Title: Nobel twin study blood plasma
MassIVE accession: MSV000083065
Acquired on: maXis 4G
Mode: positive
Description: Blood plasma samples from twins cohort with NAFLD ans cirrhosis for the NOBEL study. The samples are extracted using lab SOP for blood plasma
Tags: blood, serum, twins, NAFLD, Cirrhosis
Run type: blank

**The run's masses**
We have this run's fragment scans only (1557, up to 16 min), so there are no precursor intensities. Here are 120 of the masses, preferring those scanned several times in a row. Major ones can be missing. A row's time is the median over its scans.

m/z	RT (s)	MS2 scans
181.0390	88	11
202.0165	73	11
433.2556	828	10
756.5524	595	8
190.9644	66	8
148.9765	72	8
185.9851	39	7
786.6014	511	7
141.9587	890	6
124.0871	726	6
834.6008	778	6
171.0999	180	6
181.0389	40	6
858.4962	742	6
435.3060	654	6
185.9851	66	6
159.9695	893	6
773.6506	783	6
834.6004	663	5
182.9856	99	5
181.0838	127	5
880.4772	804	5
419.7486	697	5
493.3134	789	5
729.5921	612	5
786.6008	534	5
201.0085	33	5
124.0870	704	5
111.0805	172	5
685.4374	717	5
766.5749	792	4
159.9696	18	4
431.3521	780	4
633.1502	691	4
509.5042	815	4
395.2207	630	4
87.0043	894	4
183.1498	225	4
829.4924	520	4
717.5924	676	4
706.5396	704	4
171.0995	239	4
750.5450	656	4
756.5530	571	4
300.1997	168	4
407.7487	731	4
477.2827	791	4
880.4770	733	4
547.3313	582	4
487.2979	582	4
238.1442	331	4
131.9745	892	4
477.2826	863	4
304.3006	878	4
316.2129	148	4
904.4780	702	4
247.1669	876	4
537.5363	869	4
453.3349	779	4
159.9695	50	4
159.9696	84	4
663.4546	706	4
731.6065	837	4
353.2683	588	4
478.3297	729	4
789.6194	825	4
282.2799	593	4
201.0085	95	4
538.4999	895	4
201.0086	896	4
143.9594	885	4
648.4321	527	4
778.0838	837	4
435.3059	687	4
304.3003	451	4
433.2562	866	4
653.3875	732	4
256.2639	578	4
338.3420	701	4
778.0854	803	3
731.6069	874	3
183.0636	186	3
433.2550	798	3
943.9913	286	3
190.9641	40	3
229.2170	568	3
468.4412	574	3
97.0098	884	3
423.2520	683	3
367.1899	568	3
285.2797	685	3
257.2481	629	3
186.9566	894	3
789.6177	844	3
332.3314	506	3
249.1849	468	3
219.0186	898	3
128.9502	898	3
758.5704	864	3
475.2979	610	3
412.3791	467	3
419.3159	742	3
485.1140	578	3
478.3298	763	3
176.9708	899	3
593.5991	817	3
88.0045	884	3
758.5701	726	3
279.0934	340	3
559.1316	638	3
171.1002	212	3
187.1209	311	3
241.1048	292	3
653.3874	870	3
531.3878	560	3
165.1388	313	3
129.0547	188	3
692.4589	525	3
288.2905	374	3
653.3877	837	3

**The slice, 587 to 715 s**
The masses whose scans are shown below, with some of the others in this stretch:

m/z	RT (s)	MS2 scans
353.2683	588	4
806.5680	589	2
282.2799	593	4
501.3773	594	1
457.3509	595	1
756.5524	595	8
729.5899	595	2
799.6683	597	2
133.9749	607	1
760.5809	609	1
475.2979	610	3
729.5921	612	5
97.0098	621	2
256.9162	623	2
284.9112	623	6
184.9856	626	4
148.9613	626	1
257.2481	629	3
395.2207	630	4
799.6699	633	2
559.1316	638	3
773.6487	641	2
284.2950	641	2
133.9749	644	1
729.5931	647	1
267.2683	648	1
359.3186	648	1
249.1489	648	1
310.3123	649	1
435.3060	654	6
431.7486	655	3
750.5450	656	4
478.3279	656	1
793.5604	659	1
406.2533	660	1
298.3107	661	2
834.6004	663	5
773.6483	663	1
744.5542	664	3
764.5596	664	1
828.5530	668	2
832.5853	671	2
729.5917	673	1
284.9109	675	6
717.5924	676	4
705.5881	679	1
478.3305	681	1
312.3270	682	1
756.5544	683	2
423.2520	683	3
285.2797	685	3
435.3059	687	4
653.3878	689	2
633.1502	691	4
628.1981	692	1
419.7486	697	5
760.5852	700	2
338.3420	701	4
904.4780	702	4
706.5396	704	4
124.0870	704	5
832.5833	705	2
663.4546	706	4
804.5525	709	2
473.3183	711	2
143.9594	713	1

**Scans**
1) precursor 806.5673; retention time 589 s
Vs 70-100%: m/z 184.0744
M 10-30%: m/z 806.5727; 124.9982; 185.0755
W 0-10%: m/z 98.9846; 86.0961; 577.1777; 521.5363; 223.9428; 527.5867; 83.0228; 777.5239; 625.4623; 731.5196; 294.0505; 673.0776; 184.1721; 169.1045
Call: PC 38:6, C46H80NO8P, [M+H]+; phosphatidylcholine by its class-specific fragments. Only the total of carbons and double bonds is known.
Assigned peaks: 86.0961 C5H12N+ | 98.9846 H4O4P+ | 806.5727 precursor

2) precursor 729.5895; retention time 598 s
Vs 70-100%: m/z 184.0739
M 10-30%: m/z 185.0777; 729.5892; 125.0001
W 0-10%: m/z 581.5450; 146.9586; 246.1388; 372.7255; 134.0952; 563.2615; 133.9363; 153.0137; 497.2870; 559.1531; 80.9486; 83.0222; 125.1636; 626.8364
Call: Level 3: SM 36:2;O2 | C41H81N2O6P | [M+H]+.
Assigned peaks: 125.0001 C2H6O4P+ | 146.9586 C2N2O4P+ | 184.0739 C5H15NO4P+ | 729.5892 precursor

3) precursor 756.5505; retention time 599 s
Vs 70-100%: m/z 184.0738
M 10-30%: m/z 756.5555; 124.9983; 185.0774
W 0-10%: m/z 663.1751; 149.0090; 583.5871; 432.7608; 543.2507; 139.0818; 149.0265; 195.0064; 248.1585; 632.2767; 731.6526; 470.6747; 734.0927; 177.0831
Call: phosphatidylcholine; PC 34:3; C42H78NO8P; [M+H]+.
Assigned peaks: 184.0738 C5H15NO4P+ | 756.5555 precursor

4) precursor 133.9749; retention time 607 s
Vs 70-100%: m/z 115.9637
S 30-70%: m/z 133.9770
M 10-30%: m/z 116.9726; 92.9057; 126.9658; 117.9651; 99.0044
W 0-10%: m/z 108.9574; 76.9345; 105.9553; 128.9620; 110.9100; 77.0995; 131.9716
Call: Reads as inorganic or metal-containing ion. Confidence 0.80.

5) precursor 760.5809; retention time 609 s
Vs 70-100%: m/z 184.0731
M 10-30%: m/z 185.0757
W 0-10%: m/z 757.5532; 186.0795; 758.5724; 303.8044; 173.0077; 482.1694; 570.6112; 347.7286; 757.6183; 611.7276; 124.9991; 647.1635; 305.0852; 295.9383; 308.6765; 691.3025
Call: Fragments are those of a phosphatidylcholine. Mass fits PC 34:1, C42H82NO8P, as [M+H]+.
Assigned peaks: 184.0731 C5H15NO4P+

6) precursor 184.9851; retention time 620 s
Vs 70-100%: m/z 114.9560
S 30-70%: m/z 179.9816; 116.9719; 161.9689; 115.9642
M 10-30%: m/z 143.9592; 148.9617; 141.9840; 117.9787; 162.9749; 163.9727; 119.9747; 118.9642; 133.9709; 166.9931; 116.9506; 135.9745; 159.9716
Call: Reads as inorganic or metal-containing ion. Confidence 0.65.

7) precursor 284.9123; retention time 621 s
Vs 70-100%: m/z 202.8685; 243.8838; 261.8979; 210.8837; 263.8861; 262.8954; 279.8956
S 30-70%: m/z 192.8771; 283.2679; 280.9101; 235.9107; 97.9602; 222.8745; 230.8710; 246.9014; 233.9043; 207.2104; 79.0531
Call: Reads as inorganic or metal-containing ion. Confidence 0.65.

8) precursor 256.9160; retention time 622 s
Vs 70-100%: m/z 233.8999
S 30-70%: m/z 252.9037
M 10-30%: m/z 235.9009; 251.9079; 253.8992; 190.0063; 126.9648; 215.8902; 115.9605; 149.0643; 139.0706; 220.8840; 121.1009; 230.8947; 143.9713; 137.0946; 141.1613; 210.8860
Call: Reads as inorganic or metal-containing ion. Confidence 0.65.

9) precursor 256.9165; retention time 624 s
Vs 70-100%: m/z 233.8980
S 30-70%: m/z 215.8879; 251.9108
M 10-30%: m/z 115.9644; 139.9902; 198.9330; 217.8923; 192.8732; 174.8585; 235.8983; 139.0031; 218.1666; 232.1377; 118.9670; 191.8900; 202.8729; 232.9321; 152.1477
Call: Reads as inorganic or metal-containing ion. Confidence 0.65.

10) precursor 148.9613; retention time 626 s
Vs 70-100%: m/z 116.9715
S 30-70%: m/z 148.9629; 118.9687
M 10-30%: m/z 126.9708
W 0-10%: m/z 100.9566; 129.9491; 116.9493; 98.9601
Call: Reads as inorganic or metal-containing ion. Confidence 0.80.

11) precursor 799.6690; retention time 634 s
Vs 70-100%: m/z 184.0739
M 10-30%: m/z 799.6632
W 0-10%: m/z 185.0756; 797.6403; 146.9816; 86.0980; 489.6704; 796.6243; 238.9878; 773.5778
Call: [M+H]+ of SM 41:2;O2, C46H91N2O6P. A better scan would help confirm this. Confidence 0.92.
Assigned peaks: 184.0739 C5H15NO4P+ | 799.6632 precursor

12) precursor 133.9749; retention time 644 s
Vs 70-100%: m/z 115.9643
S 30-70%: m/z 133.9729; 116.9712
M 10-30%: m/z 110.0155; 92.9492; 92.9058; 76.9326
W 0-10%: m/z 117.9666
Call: Reads as inorganic or metal-containing ion. Confidence 0.80.

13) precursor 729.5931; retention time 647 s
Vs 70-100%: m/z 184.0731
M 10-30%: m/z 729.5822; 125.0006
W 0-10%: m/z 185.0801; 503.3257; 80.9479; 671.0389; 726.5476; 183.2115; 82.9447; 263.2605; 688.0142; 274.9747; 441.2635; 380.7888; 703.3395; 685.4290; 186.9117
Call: Lipid: SM 36:2;O2 (C41H81N2O6P, [M+H]+).
Assigned peaks: 125.0006 C2H6O4P+ | 183.2115 C13H27+ | 184.0731 C5H15NO4P+ | 503.3257 C25H48N2O6P+ | 729.5822 precursor

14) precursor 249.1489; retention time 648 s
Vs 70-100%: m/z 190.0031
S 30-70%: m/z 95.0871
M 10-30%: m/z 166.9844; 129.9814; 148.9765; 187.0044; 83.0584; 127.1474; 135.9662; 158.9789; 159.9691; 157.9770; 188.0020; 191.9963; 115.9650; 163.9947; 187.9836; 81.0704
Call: Best ion formula, uncertain: C15H21O3+. A better scan would help confirm this. Some main peaks are unassigned, so the spectrum may be mixed.

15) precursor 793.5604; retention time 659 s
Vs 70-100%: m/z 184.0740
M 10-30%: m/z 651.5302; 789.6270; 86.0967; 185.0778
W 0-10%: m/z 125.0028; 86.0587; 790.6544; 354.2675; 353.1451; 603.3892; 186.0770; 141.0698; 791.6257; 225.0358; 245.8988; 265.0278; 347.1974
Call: Best ion formula, uncertain: C45H79NO8P+.

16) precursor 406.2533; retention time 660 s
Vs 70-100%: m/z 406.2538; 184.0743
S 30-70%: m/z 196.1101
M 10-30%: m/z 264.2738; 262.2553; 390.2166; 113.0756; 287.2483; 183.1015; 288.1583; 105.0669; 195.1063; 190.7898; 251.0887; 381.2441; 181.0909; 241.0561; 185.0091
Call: No annotation.

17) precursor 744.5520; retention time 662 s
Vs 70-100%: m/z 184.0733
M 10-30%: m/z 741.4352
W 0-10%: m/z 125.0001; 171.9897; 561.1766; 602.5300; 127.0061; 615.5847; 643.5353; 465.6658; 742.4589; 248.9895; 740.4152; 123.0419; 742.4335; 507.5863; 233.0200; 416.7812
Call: Ion formula C41H79NO8P+; adduct and structure open. Confidence 0.99. Likely class: Glycerophospholipids.
Assigned peaks: 125.0001 C2H6O4P+ | 184.0733 C5H15NO4P+ | 233.0200 C8H10O6P+ | 507.5863 C36H75+ | 602.5300 C35H73NO4P+

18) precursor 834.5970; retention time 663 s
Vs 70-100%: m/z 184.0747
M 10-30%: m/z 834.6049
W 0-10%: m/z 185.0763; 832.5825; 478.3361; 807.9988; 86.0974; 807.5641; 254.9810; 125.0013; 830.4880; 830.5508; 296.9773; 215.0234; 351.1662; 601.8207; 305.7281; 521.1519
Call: PC 40:6, C48H84NO8P, [M+H]+; phosphatidylcholine by its class-specific fragments. Sum composition; the individual chains are not resolved.
Assigned peaks: 184.0747 C12H10NO+ | 834.6049 precursor

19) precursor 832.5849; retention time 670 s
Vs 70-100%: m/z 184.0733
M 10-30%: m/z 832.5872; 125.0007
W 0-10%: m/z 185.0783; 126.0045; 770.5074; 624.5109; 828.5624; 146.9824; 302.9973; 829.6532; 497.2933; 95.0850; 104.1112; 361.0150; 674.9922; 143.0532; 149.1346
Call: [M+H]+ of PC 40:7, C48H82NO8P. Confidence 0.92.
Assigned peaks: 95.0850 C7H11+ | 125.0007 C2H6O4P+ | 184.0733 C5H15NO4P+ | 624.5109 C37H71NO4P+ | 832.5872 precursor

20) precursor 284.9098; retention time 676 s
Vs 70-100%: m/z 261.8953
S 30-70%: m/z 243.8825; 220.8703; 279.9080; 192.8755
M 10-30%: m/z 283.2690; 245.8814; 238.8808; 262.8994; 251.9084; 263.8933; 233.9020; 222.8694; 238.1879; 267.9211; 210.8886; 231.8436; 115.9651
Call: Reads as inorganic or metal-containing ion. Confidence 0.65.

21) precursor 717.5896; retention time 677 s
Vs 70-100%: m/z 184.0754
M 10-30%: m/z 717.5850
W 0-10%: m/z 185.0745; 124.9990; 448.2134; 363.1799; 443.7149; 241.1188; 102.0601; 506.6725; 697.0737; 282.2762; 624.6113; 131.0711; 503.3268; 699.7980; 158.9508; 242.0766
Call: Likely formula C40H81N2O6P ([M+H]+, ion C40H82N2O6P+). Confidence 0.98. Likely class: Sphingolipids.
Assigned peaks: 184.0754 C12H10NO+ | 717.5850 precursor

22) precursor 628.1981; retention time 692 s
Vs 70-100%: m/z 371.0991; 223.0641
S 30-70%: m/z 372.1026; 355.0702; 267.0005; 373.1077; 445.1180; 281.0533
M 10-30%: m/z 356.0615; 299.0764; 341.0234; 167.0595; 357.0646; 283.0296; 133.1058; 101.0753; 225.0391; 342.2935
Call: No annotation.

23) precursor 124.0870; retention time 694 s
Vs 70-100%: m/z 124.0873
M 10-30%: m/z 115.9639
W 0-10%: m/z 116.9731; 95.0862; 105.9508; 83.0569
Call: Best ion formula, uncertain: C6H10N3+.

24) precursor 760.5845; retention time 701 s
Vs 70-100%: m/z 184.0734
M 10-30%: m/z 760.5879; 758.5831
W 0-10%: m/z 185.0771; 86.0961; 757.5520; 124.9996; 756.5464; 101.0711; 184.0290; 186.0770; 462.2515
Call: Fragments are those of a phosphatidylcholine. Mass fits PC 34:1, C42H82NO8P, as [M+H]+.
Assigned peaks: 86.0961 C5H12N+ | 184.0734 C5H15NO4P+ | 760.5879 precursor

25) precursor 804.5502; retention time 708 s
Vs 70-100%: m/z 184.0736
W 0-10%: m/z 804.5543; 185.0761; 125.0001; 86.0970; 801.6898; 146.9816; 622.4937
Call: [M+H]+ of PC 38:7, C46H78NO8P. Confidence 0.93.
Assigned peaks: 86.0970 C5H12N+ | 125.0001 C2H6O4P+ | 184.0736 C5H15NO4P+ | 804.5543 precursor

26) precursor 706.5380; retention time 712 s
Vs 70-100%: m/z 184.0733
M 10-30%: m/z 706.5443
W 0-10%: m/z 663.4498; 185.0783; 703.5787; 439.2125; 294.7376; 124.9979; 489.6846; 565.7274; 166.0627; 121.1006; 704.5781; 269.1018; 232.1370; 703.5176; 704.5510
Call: Lipid: PC 30:0 (C38H76NO8P, [M+H]+).
Assigned peaks: 184.0733 C5H15NO4P+ | 706.5443 precursor

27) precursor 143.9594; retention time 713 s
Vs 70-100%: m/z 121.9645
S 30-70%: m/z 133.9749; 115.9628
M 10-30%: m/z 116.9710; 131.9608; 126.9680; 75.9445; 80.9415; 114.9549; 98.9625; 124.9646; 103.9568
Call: Reads as inorganic or metal-containing ion. A better scan would help confirm this. Confidence 0.78.

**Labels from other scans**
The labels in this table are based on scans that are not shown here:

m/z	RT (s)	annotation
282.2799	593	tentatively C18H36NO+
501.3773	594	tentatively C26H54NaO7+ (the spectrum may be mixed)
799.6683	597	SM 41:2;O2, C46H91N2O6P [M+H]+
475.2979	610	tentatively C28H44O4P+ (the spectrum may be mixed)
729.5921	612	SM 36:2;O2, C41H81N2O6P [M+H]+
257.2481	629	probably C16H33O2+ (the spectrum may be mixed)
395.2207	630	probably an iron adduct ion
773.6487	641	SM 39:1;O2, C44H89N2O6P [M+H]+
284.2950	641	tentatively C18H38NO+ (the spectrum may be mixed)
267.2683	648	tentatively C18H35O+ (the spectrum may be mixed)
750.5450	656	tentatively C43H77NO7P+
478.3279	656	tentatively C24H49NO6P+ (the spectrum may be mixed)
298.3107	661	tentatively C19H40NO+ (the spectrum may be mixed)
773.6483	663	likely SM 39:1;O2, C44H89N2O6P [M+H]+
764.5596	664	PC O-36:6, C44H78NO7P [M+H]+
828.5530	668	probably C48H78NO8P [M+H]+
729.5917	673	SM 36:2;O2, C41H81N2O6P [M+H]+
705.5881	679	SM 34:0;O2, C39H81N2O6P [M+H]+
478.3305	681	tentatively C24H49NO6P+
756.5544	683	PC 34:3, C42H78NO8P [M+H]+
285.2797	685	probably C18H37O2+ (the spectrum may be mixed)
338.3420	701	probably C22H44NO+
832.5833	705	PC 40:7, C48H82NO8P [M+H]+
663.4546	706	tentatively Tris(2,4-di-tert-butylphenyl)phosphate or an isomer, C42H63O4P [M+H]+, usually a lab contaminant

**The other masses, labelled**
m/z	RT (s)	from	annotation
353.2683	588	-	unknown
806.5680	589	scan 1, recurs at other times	PC 38:6, C46H80NO8P [M+H]+ (perhaps background, or a peak's tail)
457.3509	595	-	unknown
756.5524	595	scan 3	PC 34:3, C42H78NO8P [M+H]+
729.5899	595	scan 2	SM 36:2;O2, C41H81N2O6P [M+H]+
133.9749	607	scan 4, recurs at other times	probably an inorganic or metal-containing ion (perhaps background, or a peak's tail)
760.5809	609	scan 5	PC 34:1, C42H82NO8P [M+H]+
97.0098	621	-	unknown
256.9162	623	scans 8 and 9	probably an inorganic or metal-containing ion
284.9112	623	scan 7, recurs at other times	probably an inorganic or metal-containing ion (perhaps background, or a peak's tail)
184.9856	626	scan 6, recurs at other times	probably an inorganic or metal-containing ion (perhaps background, or a peak's tail)
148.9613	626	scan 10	probably an inorganic or metal-containing ion
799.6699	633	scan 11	likely SM 41:2;O2, C46H91N2O6P [M+H]+
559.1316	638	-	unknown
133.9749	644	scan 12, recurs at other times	probably an inorganic or metal-containing ion (perhaps background, or a peak's tail)
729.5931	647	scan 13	SM 36:2;O2, C41H81N2O6P [M+H]+
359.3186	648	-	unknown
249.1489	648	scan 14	tentatively C15H21O3+ (the spectrum may be mixed)
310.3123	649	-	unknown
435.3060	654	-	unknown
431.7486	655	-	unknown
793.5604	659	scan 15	perhaps an isotope peak of C45H79NO8P+
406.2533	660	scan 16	unknown
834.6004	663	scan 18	PC 40:6, C48H84NO8P [M+H]+
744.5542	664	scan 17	C41H79NO8P+
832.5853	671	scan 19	PC 40:7, C48H82NO8P [M+H]+
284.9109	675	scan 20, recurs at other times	probably an inorganic or metal-containing ion (perhaps background, or a peak's tail)
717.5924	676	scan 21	probably C40H81N2O6P [M+H]+
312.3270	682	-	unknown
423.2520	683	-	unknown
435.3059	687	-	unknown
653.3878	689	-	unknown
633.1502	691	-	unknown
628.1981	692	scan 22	unknown
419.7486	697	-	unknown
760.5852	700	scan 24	PC 34:1, C42H82NO8P [M+H]+
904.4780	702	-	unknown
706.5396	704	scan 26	PC 30:0, C38H76NO8P [M+H]+
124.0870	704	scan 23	tentatively C6H10N3+
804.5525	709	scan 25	PC 38:7, C46H78NO8P [M+H]+
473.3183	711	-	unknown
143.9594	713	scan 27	probably an inorganic or metal-containing ion